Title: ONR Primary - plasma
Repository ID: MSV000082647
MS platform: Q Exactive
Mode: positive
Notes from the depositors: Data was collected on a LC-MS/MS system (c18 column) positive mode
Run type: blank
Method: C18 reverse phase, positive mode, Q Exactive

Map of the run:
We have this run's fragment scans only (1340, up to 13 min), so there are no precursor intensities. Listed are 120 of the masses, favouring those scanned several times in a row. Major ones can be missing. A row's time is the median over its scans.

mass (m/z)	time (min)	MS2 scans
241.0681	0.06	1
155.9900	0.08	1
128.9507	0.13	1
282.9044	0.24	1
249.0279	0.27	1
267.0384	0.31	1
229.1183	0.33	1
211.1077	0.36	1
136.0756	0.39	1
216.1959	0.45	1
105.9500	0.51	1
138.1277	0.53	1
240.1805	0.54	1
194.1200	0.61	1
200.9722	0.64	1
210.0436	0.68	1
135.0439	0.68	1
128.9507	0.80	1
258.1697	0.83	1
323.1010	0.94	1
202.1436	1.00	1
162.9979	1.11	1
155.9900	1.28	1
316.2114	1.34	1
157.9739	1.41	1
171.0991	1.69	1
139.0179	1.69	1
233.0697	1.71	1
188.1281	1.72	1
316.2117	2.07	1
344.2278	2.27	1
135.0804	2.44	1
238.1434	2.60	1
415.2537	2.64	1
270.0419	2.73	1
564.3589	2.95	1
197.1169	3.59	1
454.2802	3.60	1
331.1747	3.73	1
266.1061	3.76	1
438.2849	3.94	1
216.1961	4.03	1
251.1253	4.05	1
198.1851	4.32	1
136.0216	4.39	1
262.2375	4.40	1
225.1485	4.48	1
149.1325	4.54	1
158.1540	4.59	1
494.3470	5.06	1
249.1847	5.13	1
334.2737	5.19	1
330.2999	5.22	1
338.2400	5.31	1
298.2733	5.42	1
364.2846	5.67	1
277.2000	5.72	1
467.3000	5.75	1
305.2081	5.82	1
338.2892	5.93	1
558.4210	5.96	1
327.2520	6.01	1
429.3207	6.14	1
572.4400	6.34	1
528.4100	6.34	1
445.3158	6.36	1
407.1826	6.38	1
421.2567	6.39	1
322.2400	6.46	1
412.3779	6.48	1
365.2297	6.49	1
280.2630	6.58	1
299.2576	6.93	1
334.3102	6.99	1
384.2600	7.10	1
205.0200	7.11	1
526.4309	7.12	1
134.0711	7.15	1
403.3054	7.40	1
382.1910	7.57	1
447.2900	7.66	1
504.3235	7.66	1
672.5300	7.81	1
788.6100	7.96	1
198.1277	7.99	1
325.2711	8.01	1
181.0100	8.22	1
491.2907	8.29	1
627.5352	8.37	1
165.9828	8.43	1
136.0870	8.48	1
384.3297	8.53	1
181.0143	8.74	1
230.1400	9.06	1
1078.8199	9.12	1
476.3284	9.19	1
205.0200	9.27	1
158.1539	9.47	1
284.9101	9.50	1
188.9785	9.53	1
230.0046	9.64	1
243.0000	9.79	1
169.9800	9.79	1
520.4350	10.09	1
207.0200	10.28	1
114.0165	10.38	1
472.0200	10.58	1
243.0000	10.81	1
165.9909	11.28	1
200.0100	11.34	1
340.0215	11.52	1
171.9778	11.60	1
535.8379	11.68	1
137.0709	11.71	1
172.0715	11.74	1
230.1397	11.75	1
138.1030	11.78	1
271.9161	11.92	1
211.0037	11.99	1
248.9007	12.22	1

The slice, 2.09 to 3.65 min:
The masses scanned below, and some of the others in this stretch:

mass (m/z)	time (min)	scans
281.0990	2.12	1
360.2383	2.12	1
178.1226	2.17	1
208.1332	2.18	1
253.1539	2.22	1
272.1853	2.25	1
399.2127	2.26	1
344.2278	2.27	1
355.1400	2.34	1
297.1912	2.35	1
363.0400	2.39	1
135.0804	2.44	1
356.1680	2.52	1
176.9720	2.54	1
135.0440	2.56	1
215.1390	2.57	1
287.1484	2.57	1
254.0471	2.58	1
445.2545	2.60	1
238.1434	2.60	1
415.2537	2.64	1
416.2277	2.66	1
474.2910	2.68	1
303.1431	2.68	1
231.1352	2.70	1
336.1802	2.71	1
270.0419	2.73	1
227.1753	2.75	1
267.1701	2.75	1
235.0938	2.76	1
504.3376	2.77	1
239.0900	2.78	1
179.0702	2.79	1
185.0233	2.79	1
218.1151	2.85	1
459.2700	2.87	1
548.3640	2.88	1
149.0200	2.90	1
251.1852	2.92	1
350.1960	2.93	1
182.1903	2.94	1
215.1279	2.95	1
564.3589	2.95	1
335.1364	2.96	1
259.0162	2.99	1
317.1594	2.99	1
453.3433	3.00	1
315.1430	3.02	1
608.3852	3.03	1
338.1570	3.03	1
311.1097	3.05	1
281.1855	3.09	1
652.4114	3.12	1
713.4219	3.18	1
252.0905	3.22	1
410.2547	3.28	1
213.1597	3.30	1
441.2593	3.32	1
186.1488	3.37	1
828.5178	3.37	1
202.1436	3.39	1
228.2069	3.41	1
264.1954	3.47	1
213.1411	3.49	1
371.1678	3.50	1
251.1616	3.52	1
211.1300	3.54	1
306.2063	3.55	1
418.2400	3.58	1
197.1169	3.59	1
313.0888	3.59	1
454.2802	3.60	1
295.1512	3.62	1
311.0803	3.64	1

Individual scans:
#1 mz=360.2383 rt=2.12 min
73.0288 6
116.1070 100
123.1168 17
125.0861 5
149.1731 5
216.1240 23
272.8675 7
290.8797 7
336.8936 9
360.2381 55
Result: Ion C18H34NO6+, likely [M+H]+ of C18H33NO6; structure open. A better scan would help confirm this.
Peak assignments: 73.0288 = C3H5O2+; 116.1070 = C6H14NO+; 123.1168 = C9H15+; 216.1240 = C10H18NO4+; 360.2381 = C18H34NO6+ (precursor)

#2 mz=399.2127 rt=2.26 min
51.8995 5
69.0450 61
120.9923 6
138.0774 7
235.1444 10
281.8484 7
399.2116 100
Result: Low-mass fragments fit 138.0774 C5H8N5+, 69.0450 C3H5N2+. Ranked ion formulas (unconfirmed): C19H31N2O7+ 0.23.

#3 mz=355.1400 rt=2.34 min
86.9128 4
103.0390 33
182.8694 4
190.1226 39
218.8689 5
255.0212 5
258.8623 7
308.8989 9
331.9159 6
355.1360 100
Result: Low-mass fragments fit 103.0390 C4H7O3+. Ranked ion formulas (unconfirmed): C18H19N4O4+ 0.21.

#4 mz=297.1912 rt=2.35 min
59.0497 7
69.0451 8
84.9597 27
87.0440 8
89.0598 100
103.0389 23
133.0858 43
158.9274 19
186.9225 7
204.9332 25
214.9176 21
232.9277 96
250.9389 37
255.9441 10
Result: Ion C13H29O7+, likely [M+H]+ of C13H28O7; structure open. Much of the strong signal is not assigned to this ion.

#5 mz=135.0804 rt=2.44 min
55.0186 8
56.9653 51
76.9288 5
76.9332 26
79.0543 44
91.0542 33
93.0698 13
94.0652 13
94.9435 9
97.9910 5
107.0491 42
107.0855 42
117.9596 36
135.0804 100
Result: The ion is C9H11O+.
Peak assignments: 55.0186 = C3H3O+ (C6H8 lost); 79.0543 = C6H7+ (C3H4O lost); 91.0542 = C7H7+ (C2H4O lost); 93.0698 = C7H9+ (C2H2O lost); 107.0491 = C7H7O+ (C2H4 lost); 107.0855 = C8H11+ (CO lost); 135.0804 = C9H11O+ (precursor)

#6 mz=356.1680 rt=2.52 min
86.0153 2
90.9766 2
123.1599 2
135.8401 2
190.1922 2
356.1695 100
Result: The ion is C15H27NNaO7+. Another ion of the same compound would help confirm this.

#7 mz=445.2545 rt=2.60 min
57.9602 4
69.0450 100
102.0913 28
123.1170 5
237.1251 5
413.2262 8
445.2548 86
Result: Low-mass fragments fit 102.0913 C5H12NO+, 69.0450 C3H5N2+. Ranked ion formulas (unconfirmed): C21H37N2O8+ 0.44.

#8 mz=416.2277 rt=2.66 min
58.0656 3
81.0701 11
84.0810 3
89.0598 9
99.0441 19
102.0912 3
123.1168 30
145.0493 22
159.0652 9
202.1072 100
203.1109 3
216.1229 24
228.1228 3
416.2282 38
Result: Ion C20H34NO8+, likely [M+H]+ of C20H33NO8; structure open.
Peak assignments: 81.0701 = C6H9+; 89.0598 = C4H9O2+; 99.0441 = C5H7O2+; 123.1168 = C9H15+; 145.0493 = C6H9O4+; 159.0652 = C7H11O4+; 202.1072 = C9H16NO4+; 216.1229 = C10H18NO4+; 416.2282 = C20H34NO8+ (precursor)

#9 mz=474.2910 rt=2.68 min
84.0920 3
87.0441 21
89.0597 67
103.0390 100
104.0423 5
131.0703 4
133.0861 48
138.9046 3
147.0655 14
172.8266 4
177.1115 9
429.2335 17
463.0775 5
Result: Ion C20H44NO11+, likely [M+NH4]+ of C20H40O11; structure open.
Candidates for C20H40O11 [M+NH4]+, with the chance of each: CCOC(=O)COCCOCCOCCOCCOCCOCCOCCOCCO (in silico), p=19%; none of these, p=81%
Peak assignments: 87.0441 = C4H7O2+; 89.0597 = C4H9O2+; 103.0390 = C4H7O3+; 131.0703 = C6H11O3+; 133.0861 = C6H13O3+; 147.0655 = C6H11O4+; 177.1115 = C8H17O4+; 429.2335 = C18H37O11+ (C2H7N lost)

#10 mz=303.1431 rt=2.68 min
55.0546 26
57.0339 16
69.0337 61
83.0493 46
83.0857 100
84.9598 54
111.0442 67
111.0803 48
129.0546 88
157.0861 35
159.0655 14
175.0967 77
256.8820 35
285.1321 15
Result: Ion C14H23O7+, likely [M+H]+ of C14H22O7; structure open.
Candidates for C14H22O7 [M+H]+, with the chance of each: O=C(O)CCCCCCC(=O)OC1COC2C(O)COC12 (in silico), p=11%; none of these, p=89%
Peak assignments: 55.0546 = C4H7+; 57.0339 = C3H5O+; 69.0337 = C4H5O+; 83.0493 = C5H7O+; 83.0857 = C6H11+; 111.0442 = C6H7O2+; 111.0803 = C7H11O+; 129.0546 = C6H9O3+; 157.0861 = C8H13O3+; 159.0655 = C7H11O4+; 175.0967 = C8H15O4+; 285.1321 = C14H21O6+ (H2O lost)

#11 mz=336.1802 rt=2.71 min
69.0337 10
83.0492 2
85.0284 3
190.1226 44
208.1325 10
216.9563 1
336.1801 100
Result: The ion is C18H26NO5+.
Peak assignments: 69.0337 = C4H5O+; 83.0492 = C5H7O+; 85.0284 = C4H5O2+; 190.1226 = C12H16NO+; 208.1325 = C12H18NO2+; 336.1801 = C18H26NO5+ (precursor)

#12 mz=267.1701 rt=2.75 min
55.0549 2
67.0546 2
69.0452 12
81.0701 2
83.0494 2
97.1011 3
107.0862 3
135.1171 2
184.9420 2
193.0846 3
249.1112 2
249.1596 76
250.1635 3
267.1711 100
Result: Best ion formula, uncertain: C14H23N2O3+.
Peak assignments: 69.0452 = C3H5N2+; 249.1596 = C14H21N2O2+ (H2O lost); 267.1711 = C14H23N2O3+ (precursor)

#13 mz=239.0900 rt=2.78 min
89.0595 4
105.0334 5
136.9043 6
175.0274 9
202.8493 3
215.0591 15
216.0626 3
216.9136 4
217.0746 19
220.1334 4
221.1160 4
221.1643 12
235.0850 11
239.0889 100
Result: Best ion formula, uncertain: C10H16NaO5+. Another ion of the same compound would help confirm this.

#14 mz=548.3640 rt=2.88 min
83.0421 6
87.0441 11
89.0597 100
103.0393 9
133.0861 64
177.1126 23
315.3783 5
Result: Ion C24H54NO12+, likely [M+NH4]+ of C24H50O12; structure open. Class: Organooxygen compounds.
Candidates for C24H50O12 [M+NH4]+, with the chance of each: CCOCCOCCOCCOCCOCCOCCOCCOCCOCCOCCOCCO (in silico), p=13%; none of these, p=87%
Peak assignments: 87.0441 = C4H7O2+; 89.0597 = C4H9O2+; 103.0393 = C4H7O3+; 133.0861 = C6H13O3+; 177.1126 = C8H17O4+

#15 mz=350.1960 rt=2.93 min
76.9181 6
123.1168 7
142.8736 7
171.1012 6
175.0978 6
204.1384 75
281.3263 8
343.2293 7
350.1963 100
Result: Precursor loses C6H10O4 to 204.1384. Low-mass fragments fit 123.1168 C9H15+. Ranked ion formulas (unconfirmed): C19H28NO5+ 0.42.

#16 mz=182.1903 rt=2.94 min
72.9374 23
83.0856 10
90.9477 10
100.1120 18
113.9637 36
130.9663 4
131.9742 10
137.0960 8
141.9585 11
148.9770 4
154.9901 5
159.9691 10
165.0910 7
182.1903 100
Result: The ion is C12H24N+.

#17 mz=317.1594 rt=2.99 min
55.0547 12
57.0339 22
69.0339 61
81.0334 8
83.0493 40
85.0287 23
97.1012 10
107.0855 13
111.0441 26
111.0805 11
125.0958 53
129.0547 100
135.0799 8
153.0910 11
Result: Best ion formula, uncertain: C15H25O7+.
Peak assignments: 55.0547 = C4H7+; 57.0339 = C3H5O+; 69.0339 = C4H5O+; 81.0334 = C5H5O+; 83.0493 = C5H7O+; 85.0287 = C4H5O2+; 97.1012 = C7H13+; 107.0855 = C8H11+; 111.0441 = C6H7O2+; 111.0805 = C7H11O+; 125.0958 = C8H13O+; 129.0547 = C6H9O3+; 135.0799 = C9H11O+; 153.0910 = C9H13O2+

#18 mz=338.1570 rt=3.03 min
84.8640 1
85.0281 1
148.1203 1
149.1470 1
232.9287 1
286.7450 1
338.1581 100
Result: Best ion formula, uncertain: C15H25NNaO6+. Another ion of the same compound would help confirm this.

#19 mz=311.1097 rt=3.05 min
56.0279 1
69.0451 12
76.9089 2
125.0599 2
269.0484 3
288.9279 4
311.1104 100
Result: Low-mass fragments fit 125.0599 C7H9O2+, 69.0451 C3H5N2+.

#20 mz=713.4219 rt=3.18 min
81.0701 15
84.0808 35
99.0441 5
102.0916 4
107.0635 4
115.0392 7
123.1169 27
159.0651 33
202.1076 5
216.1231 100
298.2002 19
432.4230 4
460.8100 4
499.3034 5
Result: Best ion formula, uncertain: C36H61N2O12+.
Peak assignments: 81.0701 = C6H9+; 84.0808 = C5H10N+; 99.0441 = C5H7O2+; 102.0916 = C5H12NO+; 115.0392 = C5H7O3+; 123.1169 = C9H15+; 159.0651 = C7H11O4+; 202.1076 = C9H16NO4+; 216.1231 = C10H18NO4+; 298.2002 = C16H28NO4+; 499.3034 = C25H43N2O8+

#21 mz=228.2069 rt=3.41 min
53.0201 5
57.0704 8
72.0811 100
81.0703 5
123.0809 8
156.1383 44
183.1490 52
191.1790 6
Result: The ion is C12H26N3O+.
Peak assignments: 57.0704 = C4H9+; 72.0811 = C4H10N+; 81.0703 = C6H9+; 123.0809 = C8H11O+; 156.1383 = C9H18NO+ (C3H8N2 lost); 183.1490 = C10H19N2O+ (C2H7N lost)

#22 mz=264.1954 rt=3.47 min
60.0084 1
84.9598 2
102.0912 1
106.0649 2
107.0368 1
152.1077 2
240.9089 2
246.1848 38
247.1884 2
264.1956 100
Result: The ion is C16H26NO2+.
Peak assignments: 106.0649 = C7H8N+; 152.1077 = C9H14NO+; 246.1848 = C16H24NO+ (H2O lost); 264.1956 = C16H26NO2+ (precursor)

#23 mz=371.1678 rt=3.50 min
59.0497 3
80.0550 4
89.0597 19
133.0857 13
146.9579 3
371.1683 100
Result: Low-mass fragments fit 89.0597 C4H9O2+, 59.0497 C3H7O+. Possible markers: 89.0597 (polyethylene glycol unit). Ranked ion formulas (unconfirmed): C16H28NaO8+ 0.28; C18H27O8+ 0.10.

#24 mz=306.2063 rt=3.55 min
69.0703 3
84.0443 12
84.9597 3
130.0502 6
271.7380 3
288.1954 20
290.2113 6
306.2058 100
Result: The ion is C18H28NO3+.
Candidates for C18H27NO3 [M+H]+, with the chance of each: COc1cc2c(cc1O)CCN1CC(CC(C)C)C(O)CC21, p=20%; CC(C)CC1CN2CCc3cc(O)c(CO)cc3C2CC1O, p=5%; CC(C)CC1CN2CCc3cc(CO)c(O)cc3C2CC1O, p=5%; none of these, p=70%
Peak assignments: 69.0703 = C5H9+; 84.0443 = C4H6NO+; 130.0502 = C5H8NO3+; 288.1954 = C18H26NO2+ (H2O lost); 306.2058 = C18H28NO3+ (precursor)

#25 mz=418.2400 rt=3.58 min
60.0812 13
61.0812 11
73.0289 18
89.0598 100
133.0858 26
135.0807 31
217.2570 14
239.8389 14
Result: Low-mass fragments fit 135.0807 C9H11O+, 89.0598 C4H9O2+, 73.0289 C3H5O2+, 60.0812 C3H10N+. Possible markers: 89.0598 (polyethylene glycol unit).

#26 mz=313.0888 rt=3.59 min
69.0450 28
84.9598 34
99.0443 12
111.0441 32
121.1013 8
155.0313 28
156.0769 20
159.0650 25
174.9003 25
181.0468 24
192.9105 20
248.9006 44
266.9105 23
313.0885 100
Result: The ion is C12H18NaO8+. A better scan would help confirm this.

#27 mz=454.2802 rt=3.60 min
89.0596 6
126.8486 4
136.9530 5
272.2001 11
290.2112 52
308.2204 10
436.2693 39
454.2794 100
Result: The ion is C24H40NO7+.
Peak assignments: 272.2001 = C18H26NO+; 290.2112 = C18H28NO2+; 436.2693 = C24H38NO6+ (H2O lost); 454.2794 = C24H40NO7+ (precursor)

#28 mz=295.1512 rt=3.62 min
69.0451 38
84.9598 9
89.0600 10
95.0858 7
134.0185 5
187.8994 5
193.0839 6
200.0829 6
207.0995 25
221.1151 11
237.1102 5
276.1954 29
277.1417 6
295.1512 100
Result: Precursor loses H2O to 277.1417. Low-mass fragments fit 95.0858 C7H11+, 89.0600 C4H9O2+, 69.0451 C3H5N2+. Possible markers: 89.0600 (polyethylene glycol unit).

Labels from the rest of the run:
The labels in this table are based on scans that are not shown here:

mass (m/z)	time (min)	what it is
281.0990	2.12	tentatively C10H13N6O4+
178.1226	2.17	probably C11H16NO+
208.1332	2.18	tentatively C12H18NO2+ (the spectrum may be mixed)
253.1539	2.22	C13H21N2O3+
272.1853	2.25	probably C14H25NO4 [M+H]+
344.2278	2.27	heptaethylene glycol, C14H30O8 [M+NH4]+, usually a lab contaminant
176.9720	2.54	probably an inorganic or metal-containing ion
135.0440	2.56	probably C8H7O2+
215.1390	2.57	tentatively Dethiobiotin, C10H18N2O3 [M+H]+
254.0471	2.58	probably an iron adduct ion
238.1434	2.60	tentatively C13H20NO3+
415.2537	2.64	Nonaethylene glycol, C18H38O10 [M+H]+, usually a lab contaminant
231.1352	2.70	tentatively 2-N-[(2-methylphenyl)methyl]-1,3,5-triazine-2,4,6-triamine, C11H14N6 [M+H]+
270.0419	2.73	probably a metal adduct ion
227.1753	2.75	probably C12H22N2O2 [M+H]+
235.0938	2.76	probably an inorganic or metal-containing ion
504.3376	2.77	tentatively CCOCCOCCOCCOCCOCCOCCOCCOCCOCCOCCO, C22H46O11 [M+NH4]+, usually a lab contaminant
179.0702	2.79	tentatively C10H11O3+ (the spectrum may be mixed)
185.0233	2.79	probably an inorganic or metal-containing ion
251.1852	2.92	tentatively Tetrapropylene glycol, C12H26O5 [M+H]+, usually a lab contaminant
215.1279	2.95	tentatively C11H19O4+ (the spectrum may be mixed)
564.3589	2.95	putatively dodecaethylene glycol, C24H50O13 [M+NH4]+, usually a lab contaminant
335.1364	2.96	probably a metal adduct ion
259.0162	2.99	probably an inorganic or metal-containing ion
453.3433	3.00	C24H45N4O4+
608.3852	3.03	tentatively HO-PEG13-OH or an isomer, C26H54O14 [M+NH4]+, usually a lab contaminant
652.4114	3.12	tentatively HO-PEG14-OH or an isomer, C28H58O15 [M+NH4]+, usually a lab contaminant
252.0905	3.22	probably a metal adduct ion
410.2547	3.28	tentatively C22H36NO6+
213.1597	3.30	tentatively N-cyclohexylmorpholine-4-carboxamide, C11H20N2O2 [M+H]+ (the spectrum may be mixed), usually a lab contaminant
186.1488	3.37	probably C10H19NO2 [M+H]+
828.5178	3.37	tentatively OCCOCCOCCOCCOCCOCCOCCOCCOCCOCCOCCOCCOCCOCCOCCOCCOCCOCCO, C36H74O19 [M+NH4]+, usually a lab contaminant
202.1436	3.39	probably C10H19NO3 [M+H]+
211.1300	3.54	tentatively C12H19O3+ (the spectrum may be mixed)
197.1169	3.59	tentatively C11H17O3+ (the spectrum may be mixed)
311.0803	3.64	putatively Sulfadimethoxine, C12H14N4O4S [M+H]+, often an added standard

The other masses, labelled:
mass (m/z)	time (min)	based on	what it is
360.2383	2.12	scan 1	probably C18H33NO6 [M+H]+
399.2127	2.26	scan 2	unknown
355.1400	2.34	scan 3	unknown
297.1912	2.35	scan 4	probably C13H28O7 [M+H]+ (the spectrum may be mixed)
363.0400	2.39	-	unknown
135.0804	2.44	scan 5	C9H11O+
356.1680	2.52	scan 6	probably C15H27NNaO7+
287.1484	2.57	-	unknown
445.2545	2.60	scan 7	unknown
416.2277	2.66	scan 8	probably C20H33NO8 [M+H]+
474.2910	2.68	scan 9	probably C20H40O11 [M+NH4]+
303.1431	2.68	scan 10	probably C14H22O7 [M+H]+
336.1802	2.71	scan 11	C18H26NO5+
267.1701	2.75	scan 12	tentatively C14H23N2O3+
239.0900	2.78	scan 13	tentatively C10H16NaO5+
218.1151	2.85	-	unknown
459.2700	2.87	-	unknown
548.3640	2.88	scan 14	probably C24H50O12 [M+NH4]+, in a PEG-type series, so probably a contaminant
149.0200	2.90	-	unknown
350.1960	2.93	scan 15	unknown
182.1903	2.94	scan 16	probably C12H24N+
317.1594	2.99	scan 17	tentatively C15H25O7+
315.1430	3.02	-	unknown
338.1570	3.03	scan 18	tentatively C15H25NNaO6+
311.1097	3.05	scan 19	unknown
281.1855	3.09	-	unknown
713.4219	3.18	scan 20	tentatively C36H61N2O12+
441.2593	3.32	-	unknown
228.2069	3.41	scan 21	C12H26N3O+
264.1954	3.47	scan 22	C16H26NO2+
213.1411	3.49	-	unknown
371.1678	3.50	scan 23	unknown
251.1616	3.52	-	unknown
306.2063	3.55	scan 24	C18H28NO3+
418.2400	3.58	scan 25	unknown
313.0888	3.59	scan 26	probably C12H18NaO8+
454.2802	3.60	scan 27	C24H40NO7+
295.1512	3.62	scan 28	unknown